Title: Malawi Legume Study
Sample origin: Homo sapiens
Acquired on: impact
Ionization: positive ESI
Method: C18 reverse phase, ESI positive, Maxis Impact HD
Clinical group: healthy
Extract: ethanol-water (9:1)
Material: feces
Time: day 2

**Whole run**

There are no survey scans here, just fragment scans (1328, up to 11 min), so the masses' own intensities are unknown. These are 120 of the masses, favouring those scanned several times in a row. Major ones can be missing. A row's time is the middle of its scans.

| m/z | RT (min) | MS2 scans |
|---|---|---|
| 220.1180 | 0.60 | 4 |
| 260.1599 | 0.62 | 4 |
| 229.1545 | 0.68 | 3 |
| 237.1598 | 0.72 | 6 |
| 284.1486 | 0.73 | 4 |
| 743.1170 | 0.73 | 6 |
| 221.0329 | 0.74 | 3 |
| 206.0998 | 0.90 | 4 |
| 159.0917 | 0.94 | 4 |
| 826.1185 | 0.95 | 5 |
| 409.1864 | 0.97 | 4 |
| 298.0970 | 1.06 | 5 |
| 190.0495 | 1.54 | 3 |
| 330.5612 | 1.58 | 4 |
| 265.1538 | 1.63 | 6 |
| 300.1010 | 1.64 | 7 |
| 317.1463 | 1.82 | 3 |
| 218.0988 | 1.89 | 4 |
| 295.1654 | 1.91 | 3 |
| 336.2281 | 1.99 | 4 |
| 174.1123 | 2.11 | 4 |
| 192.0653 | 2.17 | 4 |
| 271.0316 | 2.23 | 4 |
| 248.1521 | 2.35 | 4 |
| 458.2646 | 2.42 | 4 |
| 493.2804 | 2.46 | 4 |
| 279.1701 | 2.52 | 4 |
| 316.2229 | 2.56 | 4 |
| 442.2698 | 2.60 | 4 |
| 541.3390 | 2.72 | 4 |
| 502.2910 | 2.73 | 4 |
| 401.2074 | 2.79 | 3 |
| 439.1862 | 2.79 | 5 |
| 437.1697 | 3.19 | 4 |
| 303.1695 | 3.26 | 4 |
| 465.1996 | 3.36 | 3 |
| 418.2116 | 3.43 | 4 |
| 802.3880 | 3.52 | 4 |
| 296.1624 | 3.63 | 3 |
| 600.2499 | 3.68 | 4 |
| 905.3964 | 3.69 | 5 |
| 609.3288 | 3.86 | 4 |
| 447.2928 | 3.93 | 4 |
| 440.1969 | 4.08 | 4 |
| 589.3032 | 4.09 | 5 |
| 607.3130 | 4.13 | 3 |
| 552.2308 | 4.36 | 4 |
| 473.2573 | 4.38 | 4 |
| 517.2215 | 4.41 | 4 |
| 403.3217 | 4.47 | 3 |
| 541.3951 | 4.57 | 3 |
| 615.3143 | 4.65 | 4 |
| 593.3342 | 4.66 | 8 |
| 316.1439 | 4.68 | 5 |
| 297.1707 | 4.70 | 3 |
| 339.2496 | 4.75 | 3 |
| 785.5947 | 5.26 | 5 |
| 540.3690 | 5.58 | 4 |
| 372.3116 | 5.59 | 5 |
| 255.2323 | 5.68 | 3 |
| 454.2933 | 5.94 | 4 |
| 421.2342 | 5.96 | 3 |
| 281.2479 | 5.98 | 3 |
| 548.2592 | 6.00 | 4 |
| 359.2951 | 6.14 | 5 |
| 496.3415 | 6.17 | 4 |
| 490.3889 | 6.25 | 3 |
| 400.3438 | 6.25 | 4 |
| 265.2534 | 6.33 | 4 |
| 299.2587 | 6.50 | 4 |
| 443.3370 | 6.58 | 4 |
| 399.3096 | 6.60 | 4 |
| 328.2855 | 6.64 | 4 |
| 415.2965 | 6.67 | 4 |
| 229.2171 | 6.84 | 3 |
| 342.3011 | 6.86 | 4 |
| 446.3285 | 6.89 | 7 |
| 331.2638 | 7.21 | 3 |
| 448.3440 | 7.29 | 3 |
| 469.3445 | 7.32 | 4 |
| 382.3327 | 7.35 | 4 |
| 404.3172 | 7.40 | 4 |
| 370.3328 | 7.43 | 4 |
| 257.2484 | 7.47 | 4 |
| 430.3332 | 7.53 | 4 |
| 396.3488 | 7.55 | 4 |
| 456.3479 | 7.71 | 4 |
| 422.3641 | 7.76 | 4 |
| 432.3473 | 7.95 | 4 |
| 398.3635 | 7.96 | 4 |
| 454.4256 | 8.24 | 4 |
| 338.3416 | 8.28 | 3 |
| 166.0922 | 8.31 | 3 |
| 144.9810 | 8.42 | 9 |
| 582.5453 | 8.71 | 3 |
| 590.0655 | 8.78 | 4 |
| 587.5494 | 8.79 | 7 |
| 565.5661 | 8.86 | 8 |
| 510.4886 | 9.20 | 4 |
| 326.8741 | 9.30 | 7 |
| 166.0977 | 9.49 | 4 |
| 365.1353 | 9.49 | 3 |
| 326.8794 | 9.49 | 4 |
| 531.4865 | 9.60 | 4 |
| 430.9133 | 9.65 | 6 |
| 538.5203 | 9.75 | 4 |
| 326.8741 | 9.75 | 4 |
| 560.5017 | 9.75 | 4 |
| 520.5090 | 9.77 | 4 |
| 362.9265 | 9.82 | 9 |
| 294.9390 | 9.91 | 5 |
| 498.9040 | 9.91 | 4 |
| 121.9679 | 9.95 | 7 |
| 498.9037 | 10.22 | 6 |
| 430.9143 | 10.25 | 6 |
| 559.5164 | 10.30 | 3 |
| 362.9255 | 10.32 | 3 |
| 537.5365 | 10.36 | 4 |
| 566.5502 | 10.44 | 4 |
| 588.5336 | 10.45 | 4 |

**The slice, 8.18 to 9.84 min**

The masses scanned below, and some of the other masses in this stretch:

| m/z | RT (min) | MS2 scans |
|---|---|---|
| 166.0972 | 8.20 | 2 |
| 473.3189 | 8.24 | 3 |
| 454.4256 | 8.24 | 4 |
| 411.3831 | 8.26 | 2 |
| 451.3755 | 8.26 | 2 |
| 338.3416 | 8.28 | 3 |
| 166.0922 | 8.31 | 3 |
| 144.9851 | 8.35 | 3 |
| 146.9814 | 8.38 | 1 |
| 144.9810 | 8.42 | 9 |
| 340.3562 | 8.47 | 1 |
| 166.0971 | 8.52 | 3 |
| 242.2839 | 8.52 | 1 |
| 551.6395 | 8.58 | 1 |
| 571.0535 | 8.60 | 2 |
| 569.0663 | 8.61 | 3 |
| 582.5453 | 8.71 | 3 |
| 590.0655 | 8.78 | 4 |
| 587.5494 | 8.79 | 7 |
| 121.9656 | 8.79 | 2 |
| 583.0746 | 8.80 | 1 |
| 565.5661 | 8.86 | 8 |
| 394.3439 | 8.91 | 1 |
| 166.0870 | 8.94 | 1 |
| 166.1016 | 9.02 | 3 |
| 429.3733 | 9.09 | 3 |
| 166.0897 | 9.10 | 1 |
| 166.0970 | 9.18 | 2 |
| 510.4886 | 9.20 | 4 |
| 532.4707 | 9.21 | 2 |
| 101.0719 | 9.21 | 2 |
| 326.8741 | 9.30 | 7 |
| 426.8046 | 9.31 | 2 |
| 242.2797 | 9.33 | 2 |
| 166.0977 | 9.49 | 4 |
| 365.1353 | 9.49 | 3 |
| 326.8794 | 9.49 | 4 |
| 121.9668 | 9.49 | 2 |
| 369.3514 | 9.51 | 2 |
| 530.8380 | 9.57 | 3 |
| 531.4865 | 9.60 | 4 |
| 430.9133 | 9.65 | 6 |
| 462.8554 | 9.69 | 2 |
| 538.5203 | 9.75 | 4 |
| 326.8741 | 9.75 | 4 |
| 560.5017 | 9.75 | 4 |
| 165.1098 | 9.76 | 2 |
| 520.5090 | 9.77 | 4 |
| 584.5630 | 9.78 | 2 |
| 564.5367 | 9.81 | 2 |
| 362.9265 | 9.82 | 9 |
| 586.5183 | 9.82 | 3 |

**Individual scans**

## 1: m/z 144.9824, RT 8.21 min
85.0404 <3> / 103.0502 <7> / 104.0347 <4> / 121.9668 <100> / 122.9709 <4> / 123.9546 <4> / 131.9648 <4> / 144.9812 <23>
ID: Reads as inorganic or metal-containing ion. Confidence 0.80.

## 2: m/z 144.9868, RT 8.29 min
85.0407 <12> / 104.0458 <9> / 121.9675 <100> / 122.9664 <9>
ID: Reads as inorganic or metal-containing ion. Confidence 0.80.

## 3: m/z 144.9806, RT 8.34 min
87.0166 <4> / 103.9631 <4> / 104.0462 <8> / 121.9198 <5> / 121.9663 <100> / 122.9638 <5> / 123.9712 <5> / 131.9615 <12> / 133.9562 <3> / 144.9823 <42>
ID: Reads as inorganic or metal-containing ion. Confidence 0.80.

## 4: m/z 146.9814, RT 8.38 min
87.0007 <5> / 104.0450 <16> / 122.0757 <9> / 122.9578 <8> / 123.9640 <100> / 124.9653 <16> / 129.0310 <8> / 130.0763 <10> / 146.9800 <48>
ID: Reads as inorganic or metal-containing ion. Confidence 0.80.

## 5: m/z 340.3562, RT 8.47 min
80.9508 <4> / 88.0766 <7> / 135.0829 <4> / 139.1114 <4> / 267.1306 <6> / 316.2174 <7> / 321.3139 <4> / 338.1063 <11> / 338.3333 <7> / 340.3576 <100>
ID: Ion formula probably C22H46NO+. This scan alone may not settle the call.

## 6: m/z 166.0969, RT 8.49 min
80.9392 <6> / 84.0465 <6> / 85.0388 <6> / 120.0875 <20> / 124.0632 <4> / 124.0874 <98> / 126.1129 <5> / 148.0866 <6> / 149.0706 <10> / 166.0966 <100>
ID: Peaks explained: 149.0706 C8H9N2O+, 148.0866 C8H10N3+, 124.0874 C6H10N3+, 85.0388 C3H5N2O+. Likely formula C8H11N3O ([M+H]+, ion C8H12N3O+). Confidence 0.71.
Chance of each structure for C8H11N3O [M+H]+:
  N-(2,4-diaminophenyl)acetamide, CC(=O)Nc1ccc(N)cc1N, p=17%
  CC(=O)Nc1ccc(C)c(N)n1 (in silico), p=3%
  CC(=O)Nc1nc(N)ccc1C (in silico), p=3%
  other, p=77%

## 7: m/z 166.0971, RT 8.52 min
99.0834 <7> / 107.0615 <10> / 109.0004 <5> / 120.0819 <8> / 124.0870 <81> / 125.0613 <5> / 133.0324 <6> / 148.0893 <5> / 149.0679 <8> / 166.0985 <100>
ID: Losses from the precursor: C2H2O to 124.0870. Likely formula C8H11N3O ([M+H]+, ion C8H12N3O+). This scan alone may not settle the call. Confidence 0.74.

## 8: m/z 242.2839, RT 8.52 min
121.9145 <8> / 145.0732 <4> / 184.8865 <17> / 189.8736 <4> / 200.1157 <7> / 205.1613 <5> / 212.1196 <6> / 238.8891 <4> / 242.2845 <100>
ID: Ion formula probably C16H36N+.

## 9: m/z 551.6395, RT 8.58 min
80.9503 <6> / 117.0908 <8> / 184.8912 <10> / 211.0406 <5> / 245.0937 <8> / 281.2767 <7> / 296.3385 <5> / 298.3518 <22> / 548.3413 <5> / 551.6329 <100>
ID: Formula: undetermined. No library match.

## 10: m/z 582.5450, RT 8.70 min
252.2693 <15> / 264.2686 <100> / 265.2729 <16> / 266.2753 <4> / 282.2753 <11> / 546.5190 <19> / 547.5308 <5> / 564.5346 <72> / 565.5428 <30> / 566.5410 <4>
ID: Assigned product ions: 564.5346 C36H70NO3+, 264.2686 C18H34N+, 252.2693 C17H34N+. Likely formula C36H71NO4 ([M+H]+, ion C36H72NO4+). Confidence 0.98.

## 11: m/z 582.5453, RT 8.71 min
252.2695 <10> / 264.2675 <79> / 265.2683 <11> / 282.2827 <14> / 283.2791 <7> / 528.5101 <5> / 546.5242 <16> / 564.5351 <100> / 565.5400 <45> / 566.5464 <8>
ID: Fragment formulas: 564.5351 C36H70NO3+, 546.5242 C36H68NO2+, 264.2675 C18H34N+. Likely formula C36H71NO4 ([M+H]+, ion C36H72NO4+). Confidence 0.98. Class: Sphingolipids.

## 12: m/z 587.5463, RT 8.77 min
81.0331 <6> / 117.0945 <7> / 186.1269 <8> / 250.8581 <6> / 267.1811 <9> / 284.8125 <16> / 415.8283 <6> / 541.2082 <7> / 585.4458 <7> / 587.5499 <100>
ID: Ion formula probably C36H72N2NaO2+. This ion alone may not settle the call.

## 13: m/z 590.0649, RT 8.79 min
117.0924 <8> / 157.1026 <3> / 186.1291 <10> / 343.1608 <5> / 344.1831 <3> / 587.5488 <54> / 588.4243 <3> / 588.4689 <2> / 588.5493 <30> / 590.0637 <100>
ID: Reads as inorganic or metal-containing ion. Confidence 0.80.

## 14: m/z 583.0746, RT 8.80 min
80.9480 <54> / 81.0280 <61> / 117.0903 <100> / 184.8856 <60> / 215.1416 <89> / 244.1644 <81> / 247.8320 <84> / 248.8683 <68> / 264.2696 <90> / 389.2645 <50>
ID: Reads as inorganic or metal-containing ion. This scan alone may not settle the call. Confidence 0.77.

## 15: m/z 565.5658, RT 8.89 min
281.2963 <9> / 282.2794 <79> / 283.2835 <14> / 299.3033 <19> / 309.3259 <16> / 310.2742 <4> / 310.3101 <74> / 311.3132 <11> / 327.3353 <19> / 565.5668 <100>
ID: Assigned ions: 310.3101 C20H40NO+, 309.3259 C20H41N2+, 282.2794 C18H36NO+, 281.2963 C18H37N2+. [M+H]+ of C36H72N2O2; probably N-[2-(hexadecanoylamino)ethyl]octadecanamide, CCCCCCCCCCCCCCCCCC(=O)NCCNC(=O)CCCCCCCCCCCCCCC or a near isomer. Confidence 0.73.

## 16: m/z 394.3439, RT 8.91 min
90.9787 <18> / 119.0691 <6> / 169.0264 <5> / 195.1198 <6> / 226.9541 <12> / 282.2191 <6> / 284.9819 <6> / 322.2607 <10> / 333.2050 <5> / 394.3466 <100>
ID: Composition C28H44N+; not identified further. This scan alone may not settle the call.

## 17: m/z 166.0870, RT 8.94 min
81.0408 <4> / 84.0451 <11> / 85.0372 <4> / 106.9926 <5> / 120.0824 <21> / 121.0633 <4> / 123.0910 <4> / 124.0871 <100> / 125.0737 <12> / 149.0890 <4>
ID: Losses from the precursor: CH2O2 to 120.0824. By mass alone: 120.0824 C8H10N+, 84.0451 C4H6NO+. Commonly read as 120.0824 (phenylalanine immonium), though other structures fit. Formula: undetermined. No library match.

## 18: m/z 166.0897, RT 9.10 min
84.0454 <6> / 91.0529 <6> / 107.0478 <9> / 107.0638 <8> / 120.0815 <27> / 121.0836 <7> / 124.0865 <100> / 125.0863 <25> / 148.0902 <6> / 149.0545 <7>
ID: Formula: undetermined. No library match.

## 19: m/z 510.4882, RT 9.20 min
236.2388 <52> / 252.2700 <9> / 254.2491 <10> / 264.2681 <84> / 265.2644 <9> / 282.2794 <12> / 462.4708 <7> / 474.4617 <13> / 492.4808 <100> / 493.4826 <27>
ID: Peaks explained: 492.4808 C32H62NO2+, 264.2681 C18H34N+, 236.2388 C16H30N+. Level 3: Cer 32:1;O2 | C32H63NO3 | [M+H]+.

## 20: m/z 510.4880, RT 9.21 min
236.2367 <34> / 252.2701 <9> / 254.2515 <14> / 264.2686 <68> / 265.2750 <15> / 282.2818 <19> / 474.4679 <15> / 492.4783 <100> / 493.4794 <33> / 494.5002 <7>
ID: Assigned product ions: 492.4783 C32H62NO2+, 264.2686 C18H34N+, 236.2367 C16H30N+. ceramide; Cer 32:1;O2; C32H63NO3; [M+H]+.

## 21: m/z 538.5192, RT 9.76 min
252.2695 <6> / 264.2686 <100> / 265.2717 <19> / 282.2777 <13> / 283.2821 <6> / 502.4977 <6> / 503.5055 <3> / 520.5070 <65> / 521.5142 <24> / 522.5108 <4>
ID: Peaks explained: 520.5070 C34H66NO2+, 264.2686 C18H34N+. The fragments point to ceramide: Cer 18:1;O2/16:0, C34H67NO3, [M+H]+.

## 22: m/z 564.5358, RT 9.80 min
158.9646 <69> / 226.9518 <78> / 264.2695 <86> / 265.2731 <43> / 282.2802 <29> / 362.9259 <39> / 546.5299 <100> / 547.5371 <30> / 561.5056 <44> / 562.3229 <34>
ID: Cer 18:1;O2/18:1, C36H69NO3, [M+H]+; ceramide by its class-specific fragments.

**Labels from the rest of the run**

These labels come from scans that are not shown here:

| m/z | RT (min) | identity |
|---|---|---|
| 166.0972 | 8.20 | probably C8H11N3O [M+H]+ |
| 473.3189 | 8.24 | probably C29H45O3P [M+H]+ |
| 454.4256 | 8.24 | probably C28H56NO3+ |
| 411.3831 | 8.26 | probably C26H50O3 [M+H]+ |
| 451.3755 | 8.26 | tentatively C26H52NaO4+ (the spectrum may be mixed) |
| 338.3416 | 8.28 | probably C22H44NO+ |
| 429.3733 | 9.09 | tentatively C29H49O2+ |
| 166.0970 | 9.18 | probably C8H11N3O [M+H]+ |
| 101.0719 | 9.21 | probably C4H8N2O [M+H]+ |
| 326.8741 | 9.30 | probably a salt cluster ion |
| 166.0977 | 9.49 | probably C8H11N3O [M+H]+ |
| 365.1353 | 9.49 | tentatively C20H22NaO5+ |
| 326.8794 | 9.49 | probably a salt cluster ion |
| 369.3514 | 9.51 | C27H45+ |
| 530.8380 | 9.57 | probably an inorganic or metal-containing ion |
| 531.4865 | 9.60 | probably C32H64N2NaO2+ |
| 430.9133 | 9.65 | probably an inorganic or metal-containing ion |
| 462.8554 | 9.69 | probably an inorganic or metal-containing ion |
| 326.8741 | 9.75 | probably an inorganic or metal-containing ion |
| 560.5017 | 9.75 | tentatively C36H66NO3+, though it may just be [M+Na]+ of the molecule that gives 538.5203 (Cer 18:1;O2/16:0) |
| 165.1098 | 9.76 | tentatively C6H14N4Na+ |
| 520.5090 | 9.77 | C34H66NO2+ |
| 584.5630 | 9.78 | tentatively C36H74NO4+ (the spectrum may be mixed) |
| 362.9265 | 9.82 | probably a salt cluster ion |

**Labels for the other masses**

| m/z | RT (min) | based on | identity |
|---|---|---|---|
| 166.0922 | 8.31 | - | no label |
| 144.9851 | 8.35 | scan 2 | probably an inorganic or metal-containing ion |
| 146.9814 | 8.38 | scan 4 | probably an inorganic or metal-containing ion |
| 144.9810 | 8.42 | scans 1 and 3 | probably an inorganic or metal-containing ion |
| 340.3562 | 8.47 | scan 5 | tentatively C22H46NO+ |
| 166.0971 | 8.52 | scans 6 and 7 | probably C8H11N3O [M+H]+ |
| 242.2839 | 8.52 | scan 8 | tentatively C16H36N+ |
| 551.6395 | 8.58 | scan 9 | no label |
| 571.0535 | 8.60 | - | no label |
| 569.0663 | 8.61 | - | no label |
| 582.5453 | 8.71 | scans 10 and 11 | probably C36H71NO4 [M+H]+ |
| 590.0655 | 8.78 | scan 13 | probably an inorganic or metal-containing ion |
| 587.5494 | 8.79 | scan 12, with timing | probably [M+Na]+ of the molecule that gives 565.5661 (likely N-[2-(hexadecanoylamino)ethyl]octadecanamide or an isomer), usually a lab contaminant |
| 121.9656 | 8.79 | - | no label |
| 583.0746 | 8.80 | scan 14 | probably an inorganic or metal-containing ion |
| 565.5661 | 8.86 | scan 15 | likely N-[2-(hexadecanoylamino)ethyl]octadecanamide or an isomer, C36H72N2O2 [M+H]+, usually a lab contaminant |
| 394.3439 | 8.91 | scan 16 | probably C28H44N+ |
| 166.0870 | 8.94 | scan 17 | no label |
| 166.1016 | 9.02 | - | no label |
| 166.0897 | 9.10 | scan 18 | no label |
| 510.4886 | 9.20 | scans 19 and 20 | Cer 32:1;O2, C32H63NO3 [M+H]+ |
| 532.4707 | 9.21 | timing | probably [M+Na]+ of the molecule that gives 510.4886 (Cer 32:1;O2) |
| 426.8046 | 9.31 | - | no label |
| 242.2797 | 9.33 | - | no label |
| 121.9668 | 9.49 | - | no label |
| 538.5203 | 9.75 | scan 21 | Cer 18:1;O2/16:0, C34H67NO3 [M+H]+ |
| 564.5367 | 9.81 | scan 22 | Cer 18:1;O2/18:1, C36H69NO3 [M+H]+ |
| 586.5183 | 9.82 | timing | probably [M+Na]+ of the molecule that gives 564.5367 (Cer 18:1;O2/18:1) |

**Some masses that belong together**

- At 8.86 min, 2 masses probably come from one molecule, likely N-[2-(hexadecanoylamino)ethyl]octadecanamide or an isomer (C36H72N2O2), usually a lab contaminant: 565.5661 [M+H]+ and 587.5494 [M+Na]+.
- At 9.20 min, 2 masses probably come from one molecule, Cer 32:1;O2 (C32H63NO3): 510.4886 [M+H]+ and 532.4707 [M+Na]+.
- At 9.81 min, 2 masses probably come from one molecule, Cer 18:1;O2/18:1 (C36H69NO3): 564.5367 [M+H]+ and 586.5183 [M+Na]+.